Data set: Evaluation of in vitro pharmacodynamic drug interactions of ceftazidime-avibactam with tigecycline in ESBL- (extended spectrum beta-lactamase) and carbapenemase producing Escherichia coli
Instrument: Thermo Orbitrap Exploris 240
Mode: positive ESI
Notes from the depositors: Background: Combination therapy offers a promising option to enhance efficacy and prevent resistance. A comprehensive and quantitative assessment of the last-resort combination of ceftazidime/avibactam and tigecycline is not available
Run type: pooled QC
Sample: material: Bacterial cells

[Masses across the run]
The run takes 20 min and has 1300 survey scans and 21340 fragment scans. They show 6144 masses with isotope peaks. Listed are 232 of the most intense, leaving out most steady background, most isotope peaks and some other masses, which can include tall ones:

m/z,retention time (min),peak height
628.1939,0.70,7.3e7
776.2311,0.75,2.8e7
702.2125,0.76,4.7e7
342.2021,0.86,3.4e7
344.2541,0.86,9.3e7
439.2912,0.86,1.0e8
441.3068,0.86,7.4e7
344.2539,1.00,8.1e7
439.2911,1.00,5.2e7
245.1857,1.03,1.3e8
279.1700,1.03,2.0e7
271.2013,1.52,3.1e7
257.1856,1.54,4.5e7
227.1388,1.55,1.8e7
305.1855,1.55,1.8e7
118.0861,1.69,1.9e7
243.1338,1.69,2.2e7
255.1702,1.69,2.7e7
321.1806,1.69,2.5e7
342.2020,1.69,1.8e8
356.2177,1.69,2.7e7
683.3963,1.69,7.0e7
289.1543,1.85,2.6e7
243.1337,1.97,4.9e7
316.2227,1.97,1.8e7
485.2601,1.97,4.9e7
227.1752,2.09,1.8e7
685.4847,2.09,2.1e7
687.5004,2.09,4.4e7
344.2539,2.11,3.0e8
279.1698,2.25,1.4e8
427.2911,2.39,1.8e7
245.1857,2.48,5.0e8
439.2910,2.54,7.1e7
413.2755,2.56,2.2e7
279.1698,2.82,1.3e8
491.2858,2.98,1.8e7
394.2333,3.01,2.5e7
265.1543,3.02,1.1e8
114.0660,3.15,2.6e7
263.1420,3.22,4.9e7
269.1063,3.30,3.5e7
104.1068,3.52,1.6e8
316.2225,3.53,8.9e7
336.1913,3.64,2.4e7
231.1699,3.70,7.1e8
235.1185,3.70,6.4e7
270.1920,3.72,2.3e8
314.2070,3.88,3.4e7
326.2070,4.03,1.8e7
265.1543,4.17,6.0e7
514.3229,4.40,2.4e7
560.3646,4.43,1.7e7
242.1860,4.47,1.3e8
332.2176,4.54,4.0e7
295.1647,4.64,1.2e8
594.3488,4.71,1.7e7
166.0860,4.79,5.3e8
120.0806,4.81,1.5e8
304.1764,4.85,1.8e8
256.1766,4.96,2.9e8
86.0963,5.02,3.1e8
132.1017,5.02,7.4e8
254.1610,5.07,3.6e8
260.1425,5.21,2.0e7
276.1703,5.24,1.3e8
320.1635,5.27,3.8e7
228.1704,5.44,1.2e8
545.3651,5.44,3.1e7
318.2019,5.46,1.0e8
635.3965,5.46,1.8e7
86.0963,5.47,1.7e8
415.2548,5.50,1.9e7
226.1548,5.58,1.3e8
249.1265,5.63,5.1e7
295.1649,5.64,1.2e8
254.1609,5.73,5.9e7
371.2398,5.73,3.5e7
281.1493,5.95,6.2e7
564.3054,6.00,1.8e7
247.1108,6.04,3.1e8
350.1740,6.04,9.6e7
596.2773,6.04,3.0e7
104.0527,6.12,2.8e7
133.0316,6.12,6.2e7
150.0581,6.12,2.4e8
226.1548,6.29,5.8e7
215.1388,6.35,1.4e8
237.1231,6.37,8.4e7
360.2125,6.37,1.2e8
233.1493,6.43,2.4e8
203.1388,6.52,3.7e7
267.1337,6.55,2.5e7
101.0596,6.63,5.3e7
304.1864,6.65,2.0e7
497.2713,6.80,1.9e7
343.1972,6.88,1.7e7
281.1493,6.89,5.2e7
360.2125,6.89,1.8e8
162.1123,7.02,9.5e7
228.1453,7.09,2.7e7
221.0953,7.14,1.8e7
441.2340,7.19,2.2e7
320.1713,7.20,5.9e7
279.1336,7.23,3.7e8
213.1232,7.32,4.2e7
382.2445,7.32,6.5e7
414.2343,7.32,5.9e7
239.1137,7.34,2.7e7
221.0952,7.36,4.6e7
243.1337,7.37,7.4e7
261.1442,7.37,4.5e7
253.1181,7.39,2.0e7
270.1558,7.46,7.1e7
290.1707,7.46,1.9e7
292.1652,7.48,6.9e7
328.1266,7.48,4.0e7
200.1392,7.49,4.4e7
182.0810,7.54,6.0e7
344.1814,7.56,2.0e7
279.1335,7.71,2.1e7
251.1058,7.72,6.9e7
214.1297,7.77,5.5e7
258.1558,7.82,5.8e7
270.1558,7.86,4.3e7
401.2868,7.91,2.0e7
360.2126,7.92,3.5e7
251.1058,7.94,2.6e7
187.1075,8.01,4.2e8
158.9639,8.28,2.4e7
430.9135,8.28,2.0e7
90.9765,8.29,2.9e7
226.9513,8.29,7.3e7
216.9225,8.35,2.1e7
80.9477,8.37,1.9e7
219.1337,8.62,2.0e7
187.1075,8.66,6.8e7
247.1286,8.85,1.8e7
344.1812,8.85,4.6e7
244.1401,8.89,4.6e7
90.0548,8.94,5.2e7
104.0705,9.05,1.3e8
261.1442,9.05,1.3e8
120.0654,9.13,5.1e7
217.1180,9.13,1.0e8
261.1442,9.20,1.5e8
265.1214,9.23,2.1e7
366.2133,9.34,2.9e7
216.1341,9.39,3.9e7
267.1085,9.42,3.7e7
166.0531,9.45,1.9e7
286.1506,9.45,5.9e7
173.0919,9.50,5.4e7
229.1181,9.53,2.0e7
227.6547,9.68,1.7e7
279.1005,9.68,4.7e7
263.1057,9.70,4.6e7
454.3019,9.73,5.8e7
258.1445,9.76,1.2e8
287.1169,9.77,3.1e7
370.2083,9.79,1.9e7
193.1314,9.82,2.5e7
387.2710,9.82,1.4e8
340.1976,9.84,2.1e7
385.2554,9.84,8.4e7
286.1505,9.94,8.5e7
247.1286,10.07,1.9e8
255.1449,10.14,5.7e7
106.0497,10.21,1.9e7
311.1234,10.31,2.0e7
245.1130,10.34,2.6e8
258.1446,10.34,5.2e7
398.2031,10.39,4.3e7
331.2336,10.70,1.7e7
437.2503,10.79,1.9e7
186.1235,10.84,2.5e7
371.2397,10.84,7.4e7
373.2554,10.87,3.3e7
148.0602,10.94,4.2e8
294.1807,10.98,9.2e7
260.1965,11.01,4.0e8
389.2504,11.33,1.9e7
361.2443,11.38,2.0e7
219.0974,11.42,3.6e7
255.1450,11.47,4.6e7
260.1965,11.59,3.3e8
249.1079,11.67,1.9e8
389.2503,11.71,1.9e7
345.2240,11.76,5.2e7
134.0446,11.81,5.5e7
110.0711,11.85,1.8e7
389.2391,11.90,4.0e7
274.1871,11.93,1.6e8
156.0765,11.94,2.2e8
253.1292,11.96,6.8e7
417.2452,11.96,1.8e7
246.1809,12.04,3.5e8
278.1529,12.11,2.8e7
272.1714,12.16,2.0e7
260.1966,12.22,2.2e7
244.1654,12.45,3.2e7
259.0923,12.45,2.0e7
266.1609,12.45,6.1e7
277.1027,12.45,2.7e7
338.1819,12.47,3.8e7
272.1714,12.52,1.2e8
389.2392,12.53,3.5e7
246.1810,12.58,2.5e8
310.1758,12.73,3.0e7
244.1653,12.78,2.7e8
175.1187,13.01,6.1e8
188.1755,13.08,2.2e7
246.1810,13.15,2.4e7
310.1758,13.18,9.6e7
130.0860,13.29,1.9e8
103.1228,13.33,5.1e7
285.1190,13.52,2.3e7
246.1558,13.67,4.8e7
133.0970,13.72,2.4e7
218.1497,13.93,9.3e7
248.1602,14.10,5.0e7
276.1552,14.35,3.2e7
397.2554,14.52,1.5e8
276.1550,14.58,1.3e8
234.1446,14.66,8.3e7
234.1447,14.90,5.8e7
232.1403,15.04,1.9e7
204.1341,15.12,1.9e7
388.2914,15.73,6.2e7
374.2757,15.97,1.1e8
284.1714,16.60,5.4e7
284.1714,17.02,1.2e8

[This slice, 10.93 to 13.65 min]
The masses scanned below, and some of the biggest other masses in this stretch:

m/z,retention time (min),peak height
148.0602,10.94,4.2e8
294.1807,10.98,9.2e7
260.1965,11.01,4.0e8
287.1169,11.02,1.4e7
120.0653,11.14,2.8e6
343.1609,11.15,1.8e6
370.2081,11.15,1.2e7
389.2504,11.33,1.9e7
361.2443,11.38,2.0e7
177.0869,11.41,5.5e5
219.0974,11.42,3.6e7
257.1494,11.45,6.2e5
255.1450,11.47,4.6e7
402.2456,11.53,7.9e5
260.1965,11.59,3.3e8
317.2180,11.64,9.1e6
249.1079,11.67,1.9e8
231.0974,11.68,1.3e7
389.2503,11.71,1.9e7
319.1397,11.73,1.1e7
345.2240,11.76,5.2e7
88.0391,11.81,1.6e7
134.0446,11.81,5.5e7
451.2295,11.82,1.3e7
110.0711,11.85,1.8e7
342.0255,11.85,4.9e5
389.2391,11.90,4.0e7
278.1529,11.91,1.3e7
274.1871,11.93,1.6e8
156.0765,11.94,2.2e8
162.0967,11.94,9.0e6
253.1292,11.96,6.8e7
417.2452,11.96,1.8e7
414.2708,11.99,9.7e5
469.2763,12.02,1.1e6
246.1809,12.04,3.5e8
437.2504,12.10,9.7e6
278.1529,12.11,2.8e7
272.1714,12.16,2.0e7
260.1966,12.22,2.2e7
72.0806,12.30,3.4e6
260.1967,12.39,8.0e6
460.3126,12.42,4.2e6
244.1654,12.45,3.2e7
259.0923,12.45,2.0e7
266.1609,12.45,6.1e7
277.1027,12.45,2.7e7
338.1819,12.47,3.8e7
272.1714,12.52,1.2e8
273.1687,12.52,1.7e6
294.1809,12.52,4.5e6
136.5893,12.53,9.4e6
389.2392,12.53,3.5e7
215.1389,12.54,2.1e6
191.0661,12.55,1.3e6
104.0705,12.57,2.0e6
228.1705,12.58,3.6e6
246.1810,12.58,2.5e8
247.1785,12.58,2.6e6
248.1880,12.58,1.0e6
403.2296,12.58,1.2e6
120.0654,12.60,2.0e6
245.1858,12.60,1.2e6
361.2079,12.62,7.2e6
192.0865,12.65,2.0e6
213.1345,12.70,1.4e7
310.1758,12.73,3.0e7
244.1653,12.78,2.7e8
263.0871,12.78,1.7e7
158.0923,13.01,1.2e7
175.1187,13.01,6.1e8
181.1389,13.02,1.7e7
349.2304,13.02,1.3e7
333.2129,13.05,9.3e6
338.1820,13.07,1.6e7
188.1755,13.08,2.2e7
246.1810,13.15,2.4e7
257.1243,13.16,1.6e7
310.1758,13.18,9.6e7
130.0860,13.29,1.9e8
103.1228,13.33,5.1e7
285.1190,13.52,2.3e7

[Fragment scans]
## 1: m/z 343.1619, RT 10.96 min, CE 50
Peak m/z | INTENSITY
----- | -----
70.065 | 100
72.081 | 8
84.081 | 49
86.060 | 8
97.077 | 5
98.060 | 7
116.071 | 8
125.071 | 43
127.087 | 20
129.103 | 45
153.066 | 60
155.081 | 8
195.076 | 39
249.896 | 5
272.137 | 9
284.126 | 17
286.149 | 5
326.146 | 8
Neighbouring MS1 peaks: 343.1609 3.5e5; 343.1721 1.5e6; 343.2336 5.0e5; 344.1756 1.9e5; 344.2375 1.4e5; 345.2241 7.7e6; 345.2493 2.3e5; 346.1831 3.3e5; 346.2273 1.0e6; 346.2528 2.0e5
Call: Likely formula C14H22N4O6 ([M+H]+, ion C14H23N4O6+). This scan alone may not settle the call. Confidence 0.76. The spectrum may be mixed.
Possible structures for C14H22N4O6 [M+H]+ (probability):
- 0.07 NCC(=O)N1CCCC1C(=O)NCC(=O)N1CC(O)CC1C(=O)O
- 0.05 NCC(=O)N1CCCC1C(=O)N1CC(O)CC1C(=O)NCC(=O)O (in silico)
- 0.88 none of these
Peak assignments:
- 70.065 = C4H8N+
- 72.081 = C4H10N+
- 84.081 = C5H10N+
- 86.060 = C4H8NO+
- 98.060 = C5H8NO+
- 116.071 = C5H10NO2+
- 125.071 = C6H9N2O+
- 127.087 = C6H11N2O+
- 129.103 = C6H13N2O+
- 153.066 = C7H9N2O2+
- 155.081 = C7H11N2O2+
- 195.076 = C9H11N2O3+

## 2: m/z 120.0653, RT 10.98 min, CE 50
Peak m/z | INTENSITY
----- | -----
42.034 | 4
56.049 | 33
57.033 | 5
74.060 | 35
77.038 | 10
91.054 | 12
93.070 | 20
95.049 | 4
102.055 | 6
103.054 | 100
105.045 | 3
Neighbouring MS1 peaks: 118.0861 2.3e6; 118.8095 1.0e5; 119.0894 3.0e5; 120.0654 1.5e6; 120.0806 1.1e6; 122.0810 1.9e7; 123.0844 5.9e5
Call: Composition C4H10NO3+; not identified further.

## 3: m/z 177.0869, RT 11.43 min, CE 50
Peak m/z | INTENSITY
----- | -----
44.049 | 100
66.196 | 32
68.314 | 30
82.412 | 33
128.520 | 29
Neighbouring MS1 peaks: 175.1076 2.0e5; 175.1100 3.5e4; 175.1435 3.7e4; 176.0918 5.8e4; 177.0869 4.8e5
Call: Composition C6H13N2O4+; not identified further. This scan alone may not settle the call. Much of the strong signal is not assigned to this ion.

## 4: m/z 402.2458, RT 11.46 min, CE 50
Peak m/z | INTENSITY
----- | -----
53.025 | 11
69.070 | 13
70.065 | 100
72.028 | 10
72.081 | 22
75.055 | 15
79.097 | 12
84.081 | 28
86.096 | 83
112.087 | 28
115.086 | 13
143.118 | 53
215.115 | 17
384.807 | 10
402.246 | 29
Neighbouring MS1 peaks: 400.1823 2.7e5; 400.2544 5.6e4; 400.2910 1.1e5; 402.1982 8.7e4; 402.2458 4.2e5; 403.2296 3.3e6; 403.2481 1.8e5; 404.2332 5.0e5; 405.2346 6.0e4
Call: Small ions: 143.118 C7H15N2O+, 115.086 C5H11N2O+, 112.087 C5H10N3+, 86.096 C5H12N+, 84.081 C5H10N+, 75.055 C2H7N2O+, 72.081 C4H10N+, 70.065 C4H8N+, 69.070 C5H9+.

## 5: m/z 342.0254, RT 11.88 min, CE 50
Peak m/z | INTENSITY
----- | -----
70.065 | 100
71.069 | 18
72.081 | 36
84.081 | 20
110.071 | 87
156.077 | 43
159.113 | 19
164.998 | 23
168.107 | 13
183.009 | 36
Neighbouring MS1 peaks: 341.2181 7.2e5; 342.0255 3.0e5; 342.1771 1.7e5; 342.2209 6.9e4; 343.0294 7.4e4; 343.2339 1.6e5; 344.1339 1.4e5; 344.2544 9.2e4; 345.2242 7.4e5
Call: Small ions: 156.077 C6H10N3O2+, 110.071 C5H8N3+, 84.081 C5H10N+, 72.081 C4H10N+, 70.065 C4H8N+.

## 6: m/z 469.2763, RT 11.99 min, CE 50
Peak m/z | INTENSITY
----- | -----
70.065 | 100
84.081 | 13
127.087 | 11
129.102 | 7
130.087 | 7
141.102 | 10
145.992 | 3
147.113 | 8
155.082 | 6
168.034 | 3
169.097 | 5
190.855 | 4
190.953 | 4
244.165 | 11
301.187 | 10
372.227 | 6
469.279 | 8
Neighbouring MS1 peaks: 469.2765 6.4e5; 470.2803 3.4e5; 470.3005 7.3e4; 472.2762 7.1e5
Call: Small ions: 169.097 C8H13N2O2+, 147.113 C6H15N2O2+, 141.102 C7H13N2O+, 129.102 C6H13N2O+, 127.087 C6H11N2O+, 84.081 C5H10N+, 70.065 C4H8N+.

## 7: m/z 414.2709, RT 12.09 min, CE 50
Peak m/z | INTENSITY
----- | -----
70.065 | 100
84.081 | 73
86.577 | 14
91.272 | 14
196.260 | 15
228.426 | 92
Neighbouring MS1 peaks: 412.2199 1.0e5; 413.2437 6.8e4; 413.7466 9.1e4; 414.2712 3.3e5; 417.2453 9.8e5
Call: Best ion formula, uncertain: C19H36N5O5+. Confidence 0.61.
Peak assignments:
- 70.065 = C4H8N+
- 84.081 = C5H10N+

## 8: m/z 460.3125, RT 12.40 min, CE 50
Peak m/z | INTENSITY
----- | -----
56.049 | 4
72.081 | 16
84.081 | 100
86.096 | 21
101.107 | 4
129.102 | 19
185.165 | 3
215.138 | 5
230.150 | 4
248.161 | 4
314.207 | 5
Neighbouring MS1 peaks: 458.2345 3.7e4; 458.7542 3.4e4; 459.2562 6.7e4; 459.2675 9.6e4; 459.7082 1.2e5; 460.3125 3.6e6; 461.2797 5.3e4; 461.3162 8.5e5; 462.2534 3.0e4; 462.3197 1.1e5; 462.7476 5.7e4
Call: Likely formula C21H41N5O6 ([M+H]+, ion C21H42N5O6+). Confidence 0.87.
Possible structures for C21H41N5O6 [M+H]+ (probability):
- 0.08 CC(C)CC(NC(=O)C(NC(=O)C(N)CCCCN)C(C)C)C(=O)NC(C(=O)O)C(C)O (in silico)
- 0.03 CCC(C)C(NC(=O)C(NC(=O)C(N)CCCCN)C(C)C)C(=O)NC(C(=O)O)C(C)O (in silico)
- 0.89 none of these
Peak assignments:
- 56.049 = C3H6N+
- 72.081 = C4H10N+
- 84.081 = C5H10N+
- 86.096 = C5H12N+
- 129.102 = C6H13N2O+
- 248.161 = C10H22N3O4+
- 314.207 = C15H28N3O4+

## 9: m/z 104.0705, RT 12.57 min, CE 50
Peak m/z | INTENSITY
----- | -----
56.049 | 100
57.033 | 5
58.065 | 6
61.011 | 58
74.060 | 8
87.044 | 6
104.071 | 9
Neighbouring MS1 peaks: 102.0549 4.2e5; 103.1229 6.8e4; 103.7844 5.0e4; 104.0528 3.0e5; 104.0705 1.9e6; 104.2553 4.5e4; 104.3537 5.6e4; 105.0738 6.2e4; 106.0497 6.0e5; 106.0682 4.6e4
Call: Likely formula C4H9NO2 ([M+H]+, ion C4H10NO2+). Confidence 0.86.
Possible structures for C4H9NO2 [M+H]+ (probability):
- 0.11 (3-aminooxetan-3-yl)methanol, NC1(CO)COC1
- 0.89 none of these
Peak assignments:
- 56.049 = C3H6N+ (loss of CH4O2)
- 57.033 = C3H5O+ (loss of CH5NO)
- 58.065 = C3H8N+ (loss of CH2O2)
- 74.060 = C3H8NO+ (loss of CH2O)
- 87.044 = C4H7O2+ (loss of NH3)
- 104.071 = C4H10NO2+ (precursor)

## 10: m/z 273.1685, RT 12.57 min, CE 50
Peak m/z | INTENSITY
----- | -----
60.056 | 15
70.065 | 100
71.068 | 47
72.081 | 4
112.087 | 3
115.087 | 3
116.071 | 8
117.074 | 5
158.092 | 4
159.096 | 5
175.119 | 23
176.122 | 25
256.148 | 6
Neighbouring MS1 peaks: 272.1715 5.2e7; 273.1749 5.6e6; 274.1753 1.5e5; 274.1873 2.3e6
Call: Small ions: 70.065 C4H8N+. The spectrum may be mixed.

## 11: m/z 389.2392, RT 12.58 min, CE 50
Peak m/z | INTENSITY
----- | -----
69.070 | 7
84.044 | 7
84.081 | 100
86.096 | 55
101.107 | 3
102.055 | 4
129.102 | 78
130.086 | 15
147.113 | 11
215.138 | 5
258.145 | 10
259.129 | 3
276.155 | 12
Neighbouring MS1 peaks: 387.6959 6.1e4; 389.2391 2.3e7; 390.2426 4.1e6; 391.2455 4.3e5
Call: Tentatively Lys-Ile-Glu, CCC(C)C(NC(=O)C(N)CCCCN)C(=O)NC(CCC(=O)O)C(=O)O or a related isomer (C17H32N4O6, [M+H]+). Confidence 0.51.
Possible structures for C17H32N4O6 [M+H]+ (probability):
- 0.30 Lys-Ile-Glu, CCC(C)C(NC(=O)C(N)CCCCN)C(=O)NC(CCC(=O)O)C(=O)O
- 0.11 Lys-Leu-Glu, CC(C)CC(NC(=O)C(N)CCCCN)C(=O)NC(CCC(=O)O)C(=O)O
- 0.59 none of these
Peak assignments:
- 69.070 = C5H9+
- 84.044 = C4H6NO+
- 84.081 = C5H10N+
- 86.096 = C5H12N+
- 102.055 = C4H8NO2+
- 129.102 = C6H13N2O+
- 130.086 = C6H12NO2+
- 147.113 = C6H15N2O2+
- 215.138 = C10H19N2O3+
- 258.145 = C11H20N3O4+
- 276.155 = C11H22N3O5+

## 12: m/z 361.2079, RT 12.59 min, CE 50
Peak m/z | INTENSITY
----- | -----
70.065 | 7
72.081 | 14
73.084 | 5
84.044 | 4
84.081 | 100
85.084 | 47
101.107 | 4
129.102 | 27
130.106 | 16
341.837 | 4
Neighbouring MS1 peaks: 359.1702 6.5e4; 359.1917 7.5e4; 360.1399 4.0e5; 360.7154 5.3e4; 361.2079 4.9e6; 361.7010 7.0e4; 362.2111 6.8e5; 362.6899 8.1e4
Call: Tentatively Lys-Val-Asp, CC(C)C(NC(=O)C(N)CCCCN)C(=O)NC(CC(=O)O)C(=O)O or a related isomer (C15H28N4O6, [M+H]+). Confidence 0.51.
Possible structures for C15H28N4O6 [M+H]+ (probability):
- 0.18 Lys-Val-Asp, CC(C)C(NC(=O)C(N)CCCCN)C(=O)NC(CC(=O)O)C(=O)O
- 0.82 none of these
Peak assignments:
- 70.065 = C4H8N+
- 72.081 = C4H10N+
- 84.081 = C5H10N+
- 101.107 = C5H13N2+
- 129.102 = C6H13N2O+

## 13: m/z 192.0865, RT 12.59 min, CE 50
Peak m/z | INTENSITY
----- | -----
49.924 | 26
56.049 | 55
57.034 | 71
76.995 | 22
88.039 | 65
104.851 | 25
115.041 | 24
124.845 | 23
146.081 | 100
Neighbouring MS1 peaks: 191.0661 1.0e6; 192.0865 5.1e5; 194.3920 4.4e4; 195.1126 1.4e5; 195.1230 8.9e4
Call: Likely formula C7H13NO5 ([M+H]+, ion C7H14NO5+). Confidence 0.84. Class: Carboxylic acids and derivatives.
Peak assignments:
- 56.049 = C3H6N+
- 57.034 = C3H5O+
- 88.039 = C3H6NO2+
- 146.081 = C6H12NO3+ (loss of CH2O2)

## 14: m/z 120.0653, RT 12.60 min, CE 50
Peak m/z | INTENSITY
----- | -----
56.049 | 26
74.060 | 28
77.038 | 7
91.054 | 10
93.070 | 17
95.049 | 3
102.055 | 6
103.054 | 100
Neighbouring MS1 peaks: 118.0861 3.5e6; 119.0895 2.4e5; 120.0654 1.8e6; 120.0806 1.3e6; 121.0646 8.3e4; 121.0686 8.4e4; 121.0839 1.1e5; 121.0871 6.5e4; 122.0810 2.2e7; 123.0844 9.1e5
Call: Composition C4H10NO3+; not identified further.

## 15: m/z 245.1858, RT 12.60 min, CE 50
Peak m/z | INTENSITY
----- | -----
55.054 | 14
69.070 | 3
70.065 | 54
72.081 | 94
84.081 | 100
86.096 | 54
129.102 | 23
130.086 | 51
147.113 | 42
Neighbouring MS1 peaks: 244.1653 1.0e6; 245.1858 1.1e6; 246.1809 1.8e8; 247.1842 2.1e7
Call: Small ions: 147.113 C6H15N2O2+, 130.086 C6H12NO2+, 129.102 C6H13N2O+, 86.096 C5H12N+, 84.081 C5H10N+, 72.081 C4H10N+, 70.065 C4H8N+, 55.054 C4H7+. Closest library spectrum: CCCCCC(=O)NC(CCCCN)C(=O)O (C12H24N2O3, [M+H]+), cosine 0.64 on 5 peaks; too weak to name it.

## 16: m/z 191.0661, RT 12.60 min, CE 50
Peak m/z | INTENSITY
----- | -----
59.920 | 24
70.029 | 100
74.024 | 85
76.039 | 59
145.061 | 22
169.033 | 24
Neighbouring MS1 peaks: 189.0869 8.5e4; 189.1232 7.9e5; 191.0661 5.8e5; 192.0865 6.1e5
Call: Tentatively H-ASP(GLY-OH)-OH, NC(CC(=O)NCC(=O)O)C(=O)O (C6H10N2O5, [M+H]+). Confidence 0.56. Class: Carboxylic acids and derivatives.
Possible structures for C6H10N2O5 [M+H]+ (probability):
- 0.56 H-ASP(GLY-OH)-OH, NC(CC(=O)NCC(=O)O)C(=O)O
- 0.08 NC(CC(=O)O)C(=O)NCC(=O)O
- 0.36 none of these
Peak assignments:
- 70.029 = C3H4NO+
- 74.024 = C2H4NO2+
- 76.039 = C2H6NO2+
- 145.061 = C5H9N2O3+ (loss of CH2O2)

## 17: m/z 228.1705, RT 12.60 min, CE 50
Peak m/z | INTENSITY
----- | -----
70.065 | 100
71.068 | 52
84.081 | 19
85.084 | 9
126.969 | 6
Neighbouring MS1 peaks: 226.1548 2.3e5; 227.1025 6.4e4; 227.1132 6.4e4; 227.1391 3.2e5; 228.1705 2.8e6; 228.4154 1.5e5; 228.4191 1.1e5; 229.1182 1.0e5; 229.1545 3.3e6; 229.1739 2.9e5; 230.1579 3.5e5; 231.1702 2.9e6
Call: Likely formula C11H21N3O2 ([M+H]+, ion C11H22N3O2+). This scan alone may not settle the call. Confidence 0.78.
Peak assignments:
- 70.065 = C4H8N+
- 84.081 = C5H10N+

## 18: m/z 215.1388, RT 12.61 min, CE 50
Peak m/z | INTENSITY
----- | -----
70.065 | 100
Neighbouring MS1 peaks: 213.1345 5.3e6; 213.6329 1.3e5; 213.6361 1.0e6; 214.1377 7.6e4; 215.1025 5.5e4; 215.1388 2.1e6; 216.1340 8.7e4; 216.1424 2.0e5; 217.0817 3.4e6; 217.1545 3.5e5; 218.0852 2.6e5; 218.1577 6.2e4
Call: [M+H]+ of C10H18N2O3; probably H-Pro-Val-OH, CC(C)C(NC(=O)C1CCCN1)C(=O)O or a near isomer. Confidence 0.78. Class: Carboxylic acids and derivatives.
Peak assignments:
- 70.065 = C4H8N+

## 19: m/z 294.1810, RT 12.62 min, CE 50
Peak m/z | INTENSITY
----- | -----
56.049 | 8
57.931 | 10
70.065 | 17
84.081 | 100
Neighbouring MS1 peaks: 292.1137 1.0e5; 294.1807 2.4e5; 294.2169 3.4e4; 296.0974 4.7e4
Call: Best ion formula, uncertain: C15H24N3O3+. Confidence 0.85.
Peak assignments:
- 56.049 = C3H6N+
- 70.065 = C4H8N+
- 84.081 = C5H10N+

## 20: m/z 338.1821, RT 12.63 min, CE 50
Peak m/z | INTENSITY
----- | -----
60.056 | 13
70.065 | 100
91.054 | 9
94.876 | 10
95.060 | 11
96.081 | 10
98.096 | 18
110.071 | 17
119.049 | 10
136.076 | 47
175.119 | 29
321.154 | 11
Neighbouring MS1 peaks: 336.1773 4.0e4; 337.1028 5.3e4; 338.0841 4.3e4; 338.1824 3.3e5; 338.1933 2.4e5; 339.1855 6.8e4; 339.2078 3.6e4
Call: [M+H]+ of C15H23N5O4; probably Kyotorphin, N=C(N)NCCCC(NC(=O)C(N)Cc1ccc(O)cc1)C(=O)O or a near isomer. Confidence 0.79. Class: Carboxylic acids and derivatives.
Peak assignments:
- 70.065 = C4H8N+
- 91.054 = C7H7+
- 95.060 = C5H7N2+
- 96.081 = C6H10N+
- 98.096 = C6H12N+
- 110.071 = C5H8N3+
- 119.049 = C8H7O+
- 136.076 = C8H10NO+
- 175.119 = C6H15N4O2+

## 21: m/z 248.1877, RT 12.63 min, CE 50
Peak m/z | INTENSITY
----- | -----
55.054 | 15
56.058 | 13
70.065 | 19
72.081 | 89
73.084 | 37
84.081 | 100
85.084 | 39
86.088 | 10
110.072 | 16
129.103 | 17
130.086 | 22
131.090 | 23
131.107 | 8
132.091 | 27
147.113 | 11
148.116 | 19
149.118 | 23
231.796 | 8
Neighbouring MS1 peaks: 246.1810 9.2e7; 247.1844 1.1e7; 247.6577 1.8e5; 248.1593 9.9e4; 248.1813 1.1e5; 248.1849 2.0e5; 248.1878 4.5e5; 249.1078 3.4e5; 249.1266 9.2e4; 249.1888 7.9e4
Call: Likely formula C11H23N3O3 ([M+H]+, ion C11H24N3O3+). Confidence 0.84. Class: Carboxylic acids and derivatives. The selected precursor is its M+2 isotope peak.

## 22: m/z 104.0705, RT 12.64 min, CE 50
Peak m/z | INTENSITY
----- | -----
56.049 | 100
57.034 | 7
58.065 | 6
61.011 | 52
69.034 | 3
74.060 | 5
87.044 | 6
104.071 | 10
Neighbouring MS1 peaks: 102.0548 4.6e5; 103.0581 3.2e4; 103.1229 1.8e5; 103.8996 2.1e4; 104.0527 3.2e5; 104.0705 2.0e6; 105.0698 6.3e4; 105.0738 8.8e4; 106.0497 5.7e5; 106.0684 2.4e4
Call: Likely formula C4H9NO2 ([M+H]+, ion C4H10NO2+). Confidence 0.86.
Possible structures for C4H9NO2 [M+H]+ (probability):
- 0.11 (3-aminooxetan-3-yl)methanol, NC1(CO)COC1
- 0.89 none of these
Peak assignments:
- 56.049 = C3H6N+ (loss of CH4O2)
- 57.034 = C3H5O+ (loss of CH5NO)
- 58.065 = C3H8N+ (loss of CH2O2)
- 74.060 = C3H8NO+ (loss of CH2O)
- 87.044 = C4H7O2+ (loss of NH3)
- 104.071 = C4H10NO2+ (precursor)

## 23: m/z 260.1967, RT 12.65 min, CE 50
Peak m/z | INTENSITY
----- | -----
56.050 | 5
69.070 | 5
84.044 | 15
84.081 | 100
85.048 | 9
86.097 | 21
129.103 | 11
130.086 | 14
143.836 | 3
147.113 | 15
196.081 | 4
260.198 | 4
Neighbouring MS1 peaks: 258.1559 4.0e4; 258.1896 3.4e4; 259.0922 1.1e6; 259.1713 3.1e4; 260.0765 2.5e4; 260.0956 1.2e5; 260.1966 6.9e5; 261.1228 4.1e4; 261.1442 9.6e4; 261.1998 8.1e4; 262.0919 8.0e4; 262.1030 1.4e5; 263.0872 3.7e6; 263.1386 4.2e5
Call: Tentatively H-Lys-Leu-OH, CC(C)CC(NC(=O)C(N)CCCCN)C(=O)O or a related isomer (C12H25N3O3, [M+H]+). Confidence 0.55. Class: Carboxylic acids and derivatives.
Peak assignments:
- 56.050 = C3H6N+
- 69.070 = C5H9+
- 84.044 = C4H6NO+
- 84.081 = C5H10N+
- 86.097 = C5H12N+
- 129.103 = C6H13N2O+
- 130.086 = C6H12NO2+
- 147.113 = C6H15N2O2+
- 260.198 = C12H26N3O3+ (precursor)

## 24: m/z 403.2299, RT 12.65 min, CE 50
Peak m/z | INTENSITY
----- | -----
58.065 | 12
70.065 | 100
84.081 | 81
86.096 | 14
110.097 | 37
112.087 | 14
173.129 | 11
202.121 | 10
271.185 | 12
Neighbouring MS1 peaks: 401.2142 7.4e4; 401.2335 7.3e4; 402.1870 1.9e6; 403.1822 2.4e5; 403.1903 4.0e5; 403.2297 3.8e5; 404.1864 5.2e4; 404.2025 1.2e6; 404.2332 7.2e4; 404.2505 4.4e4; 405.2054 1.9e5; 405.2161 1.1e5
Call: Likely formula C16H30N6O6 ([M+H]+, ion C16H31N6O6+). This scan alone may not settle the call. Confidence 0.92. The spectrum may be mixed.
Peak assignments:
- 58.065 = C3H8N+
- 70.065 = C4H8N+
- 84.081 = C5H10N+
- 86.096 = C5H12N+
- 110.097 = C7H12N+
- 112.087 = C5H10N3+
- 173.129 = C8H17N2O2+

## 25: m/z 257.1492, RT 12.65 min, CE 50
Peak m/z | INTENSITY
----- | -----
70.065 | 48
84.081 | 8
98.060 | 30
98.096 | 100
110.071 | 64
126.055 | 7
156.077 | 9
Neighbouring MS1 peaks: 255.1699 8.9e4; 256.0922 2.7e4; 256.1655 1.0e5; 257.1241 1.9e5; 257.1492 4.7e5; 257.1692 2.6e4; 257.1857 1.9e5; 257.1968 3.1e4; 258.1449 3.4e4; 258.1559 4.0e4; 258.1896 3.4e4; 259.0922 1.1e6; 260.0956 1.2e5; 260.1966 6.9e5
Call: Likely formula C12H20N2O4 ([M+H]+, ion C12H21N2O4+). Confidence 0.73. Class: Carboxylic acids and derivatives.
Possible structures for C12H20N2O4 [M+H]+ (probability):
- 0.10 CCC(C)C(NC(=O)CN1CCCC1=O)C(=O)O
- 0.06 CC(C)CC(NC(=O)C1CCCN1C=O)C(=O)O (in silico)
- 0.05 CCC(C)C(NC(=O)C1CCCN1C=O)C(=O)O (in silico)
- 0.03 CC(C)CC(NC(=O)CN1CCCC1=O)C(=O)O
- 0.76 none of these
Peak assignments:
- 70.065 = C4H8N+
- 84.081 = C5H10N+
- 98.060 = C5H8NO+
- 98.096 = C6H12N+
- 126.055 = C6H8NO2+

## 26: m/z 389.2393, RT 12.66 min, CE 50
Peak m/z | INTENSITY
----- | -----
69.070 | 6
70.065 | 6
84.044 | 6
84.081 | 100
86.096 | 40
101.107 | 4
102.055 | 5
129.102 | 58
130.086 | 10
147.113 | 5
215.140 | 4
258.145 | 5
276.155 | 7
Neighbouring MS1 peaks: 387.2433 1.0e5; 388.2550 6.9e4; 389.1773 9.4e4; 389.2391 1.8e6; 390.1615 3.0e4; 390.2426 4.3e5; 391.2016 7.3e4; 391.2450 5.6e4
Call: Tentatively Lys-Ile-Glu, CCC(C)C(NC(=O)C(N)CCCCN)C(=O)NC(CCC(=O)O)C(=O)O or a related isomer (C17H32N4O6, [M+H]+). Confidence 0.51.
Possible structures for C17H32N4O6 [M+H]+ (probability):
- 0.30 Lys-Ile-Glu, CCC(C)C(NC(=O)C(N)CCCCN)C(=O)NC(CCC(=O)O)C(=O)O
- 0.11 Lys-Leu-Glu, CC(C)CC(NC(=O)C(N)CCCCN)C(=O)NC(CCC(=O)O)C(=O)O
- 0.59 none of these
Peak assignments:
- 69.070 = C5H9+
- 70.065 = C4H8N+
- 84.044 = C4H6NO+
- 84.081 = C5H10N+
- 86.096 = C5H12N+
- 102.055 = C4H8NO2+
- 129.102 = C6H13N2O+
- 130.086 = C6H12NO2+
- 147.113 = C6H15N2O2+
- 258.145 = C11H20N3O4+
- 276.155 = C11H22N3O5+

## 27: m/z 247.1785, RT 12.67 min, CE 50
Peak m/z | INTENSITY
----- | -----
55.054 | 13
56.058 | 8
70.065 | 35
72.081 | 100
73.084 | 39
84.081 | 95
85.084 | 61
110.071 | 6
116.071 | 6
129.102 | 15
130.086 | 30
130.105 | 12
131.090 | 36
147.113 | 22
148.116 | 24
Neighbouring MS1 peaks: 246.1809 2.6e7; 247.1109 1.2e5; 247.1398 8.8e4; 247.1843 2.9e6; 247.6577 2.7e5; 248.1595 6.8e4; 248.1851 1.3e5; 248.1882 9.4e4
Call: Small ions: 129.102 C6H13N2O+, 116.071 C5H10NO2+, 84.081 C5H10N+, 72.081 C4H10N+, 70.065 C4H8N+, 55.054 C4H7+. The spectrum may be mixed.

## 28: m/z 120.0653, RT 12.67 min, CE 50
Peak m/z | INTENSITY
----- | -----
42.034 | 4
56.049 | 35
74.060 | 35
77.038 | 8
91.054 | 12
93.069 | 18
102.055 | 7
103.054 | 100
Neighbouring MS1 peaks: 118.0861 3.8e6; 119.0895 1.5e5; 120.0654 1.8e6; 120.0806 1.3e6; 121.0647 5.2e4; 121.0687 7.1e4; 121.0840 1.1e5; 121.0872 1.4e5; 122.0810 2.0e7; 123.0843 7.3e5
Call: Composition C4H10NO3+; not identified further.

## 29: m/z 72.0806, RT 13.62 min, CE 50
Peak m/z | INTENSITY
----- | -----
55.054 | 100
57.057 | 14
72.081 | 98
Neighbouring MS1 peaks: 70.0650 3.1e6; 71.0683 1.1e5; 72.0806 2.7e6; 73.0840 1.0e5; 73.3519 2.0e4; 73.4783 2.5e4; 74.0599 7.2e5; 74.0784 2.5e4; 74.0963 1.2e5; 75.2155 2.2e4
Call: Composition C4H10N+; not identified further. May be an in-source fragment. Confidence 1.00.
Peak assignments:
- 55.054 = C4H7+ (loss of NH3)
- 72.081 = C4H10N+ (precursor)

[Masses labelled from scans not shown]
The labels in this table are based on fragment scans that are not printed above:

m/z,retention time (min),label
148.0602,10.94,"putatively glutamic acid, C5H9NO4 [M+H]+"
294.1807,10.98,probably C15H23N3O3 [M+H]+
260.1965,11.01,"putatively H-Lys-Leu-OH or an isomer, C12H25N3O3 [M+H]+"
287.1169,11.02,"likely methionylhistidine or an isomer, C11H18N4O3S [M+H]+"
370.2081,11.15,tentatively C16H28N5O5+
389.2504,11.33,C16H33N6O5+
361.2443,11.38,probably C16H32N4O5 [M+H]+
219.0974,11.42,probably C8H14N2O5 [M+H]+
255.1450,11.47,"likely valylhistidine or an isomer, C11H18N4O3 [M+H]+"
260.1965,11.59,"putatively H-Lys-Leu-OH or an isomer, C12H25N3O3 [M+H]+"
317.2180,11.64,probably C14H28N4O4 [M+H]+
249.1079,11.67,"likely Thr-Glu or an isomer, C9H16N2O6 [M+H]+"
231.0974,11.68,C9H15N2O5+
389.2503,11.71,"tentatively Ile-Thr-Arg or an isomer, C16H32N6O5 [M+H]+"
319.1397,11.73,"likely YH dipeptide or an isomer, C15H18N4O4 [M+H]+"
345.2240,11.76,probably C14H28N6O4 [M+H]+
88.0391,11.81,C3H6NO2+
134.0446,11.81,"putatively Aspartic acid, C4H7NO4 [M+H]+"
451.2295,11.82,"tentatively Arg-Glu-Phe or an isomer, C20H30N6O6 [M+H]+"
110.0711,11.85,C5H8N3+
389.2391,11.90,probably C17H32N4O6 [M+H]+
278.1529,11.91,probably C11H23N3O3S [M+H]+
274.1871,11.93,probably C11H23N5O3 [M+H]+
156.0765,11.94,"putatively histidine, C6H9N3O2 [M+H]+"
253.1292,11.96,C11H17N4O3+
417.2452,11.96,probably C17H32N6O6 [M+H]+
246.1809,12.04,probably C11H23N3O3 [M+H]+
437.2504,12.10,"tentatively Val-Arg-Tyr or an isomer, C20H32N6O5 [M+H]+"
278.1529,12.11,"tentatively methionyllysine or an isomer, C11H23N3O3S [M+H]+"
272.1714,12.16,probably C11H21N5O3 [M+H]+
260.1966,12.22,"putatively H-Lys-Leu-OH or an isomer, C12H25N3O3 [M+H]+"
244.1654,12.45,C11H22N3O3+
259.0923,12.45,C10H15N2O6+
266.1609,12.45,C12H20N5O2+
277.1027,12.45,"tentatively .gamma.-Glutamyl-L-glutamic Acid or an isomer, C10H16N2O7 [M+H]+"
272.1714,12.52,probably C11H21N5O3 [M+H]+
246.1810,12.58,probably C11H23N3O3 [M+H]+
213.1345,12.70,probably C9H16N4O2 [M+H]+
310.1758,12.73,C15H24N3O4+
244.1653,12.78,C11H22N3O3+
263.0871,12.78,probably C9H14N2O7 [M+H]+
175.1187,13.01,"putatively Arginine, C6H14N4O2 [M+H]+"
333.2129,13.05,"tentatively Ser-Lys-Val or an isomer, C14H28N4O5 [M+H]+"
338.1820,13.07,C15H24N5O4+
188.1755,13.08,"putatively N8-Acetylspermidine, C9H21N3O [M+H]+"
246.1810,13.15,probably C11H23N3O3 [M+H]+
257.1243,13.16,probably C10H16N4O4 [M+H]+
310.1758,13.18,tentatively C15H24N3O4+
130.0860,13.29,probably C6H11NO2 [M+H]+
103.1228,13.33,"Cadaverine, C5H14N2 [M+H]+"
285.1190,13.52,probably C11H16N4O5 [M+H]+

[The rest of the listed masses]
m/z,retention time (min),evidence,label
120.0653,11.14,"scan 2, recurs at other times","probably C4H10NO3+ (perhaps background, or a peak's tail)"
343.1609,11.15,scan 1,probably C14H22N4O6 [M+H]+ (the spectrum may be mixed)
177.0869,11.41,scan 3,probably C6H13N2O4+ (the spectrum may be mixed)
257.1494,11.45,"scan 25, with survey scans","probably an isotope peak of 255.1450, and not the ion that its scan alone suggests"
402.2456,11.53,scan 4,unlabelled
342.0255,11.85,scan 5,unlabelled
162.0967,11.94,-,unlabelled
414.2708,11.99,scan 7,tentatively C19H36N5O5+
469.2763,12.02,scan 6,unlabelled
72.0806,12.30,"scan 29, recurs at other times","C4H10N+ (perhaps background, or a peak's tail)"
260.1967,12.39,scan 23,"tentatively H-Lys-Leu-OH or an isomer, C12H25N3O3 [M+H]+"
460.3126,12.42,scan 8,probably C21H41N5O6 [M+H]+
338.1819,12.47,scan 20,"likely Kyotorphin or an isomer, C15H23N5O4 [M+H]+"
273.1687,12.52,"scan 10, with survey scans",probably an isotope peak of 272.1714
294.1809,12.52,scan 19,tentatively C15H24N3O3+
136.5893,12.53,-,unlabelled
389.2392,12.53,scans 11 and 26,"tentatively Lys-Ile-Glu or an isomer, C17H32N4O6 [M+H]+"
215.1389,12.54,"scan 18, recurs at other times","likely H-Pro-Val-OH or an isomer, C10H18N2O3 [M+H]+ (perhaps background, or a peak's tail)"
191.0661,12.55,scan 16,"tentatively H-ASP(GLY-OH)-OH, C6H10N2O5 [M+H]+"
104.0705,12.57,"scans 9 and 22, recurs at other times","probably C4H9NO2 [M+H]+ (perhaps background, or a peak's tail)"
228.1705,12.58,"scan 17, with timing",probably [M+H-H2O]+ of the molecule that gives 246.1810 (C11H23N3O3)
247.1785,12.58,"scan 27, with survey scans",probably an isotope peak of 246.1810
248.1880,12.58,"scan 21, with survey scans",probably an isotope peak of 246.1810
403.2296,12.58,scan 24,probably C16H30N6O6 [M+H]+ (the spectrum may be mixed)
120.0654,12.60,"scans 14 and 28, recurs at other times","probably C4H10NO3+ (perhaps background, or a peak's tail)"
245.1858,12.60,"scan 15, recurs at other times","unlabelled (perhaps background, or a peak's tail)"
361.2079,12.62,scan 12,"tentatively Lys-Val-Asp or an isomer, C15H28N4O6 [M+H]+"
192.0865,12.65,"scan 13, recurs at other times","probably C7H13NO5 [M+H]+ (perhaps background, or a peak's tail)"
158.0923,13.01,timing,probably [M+H-NH3]+ of the molecule that gives 175.1187 (putatively Arginine)
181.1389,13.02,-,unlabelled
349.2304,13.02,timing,probably [2M+H]+ of the molecule that gives 175.1187 (putatively Arginine)

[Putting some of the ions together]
- At 12.58 min, 2 masses probably come from one molecule, C11H23N3O3: 246.1810 [M+H]+ and 228.1705 [M+H-H2O]+.
- At 13.01 min, 3 masses probably come from one molecule, putatively Arginine (C6H14N4O2): 175.1187 [M+H]+, 349.2304 [2M+H]+ and 158.0923 [M+H-NH3]+.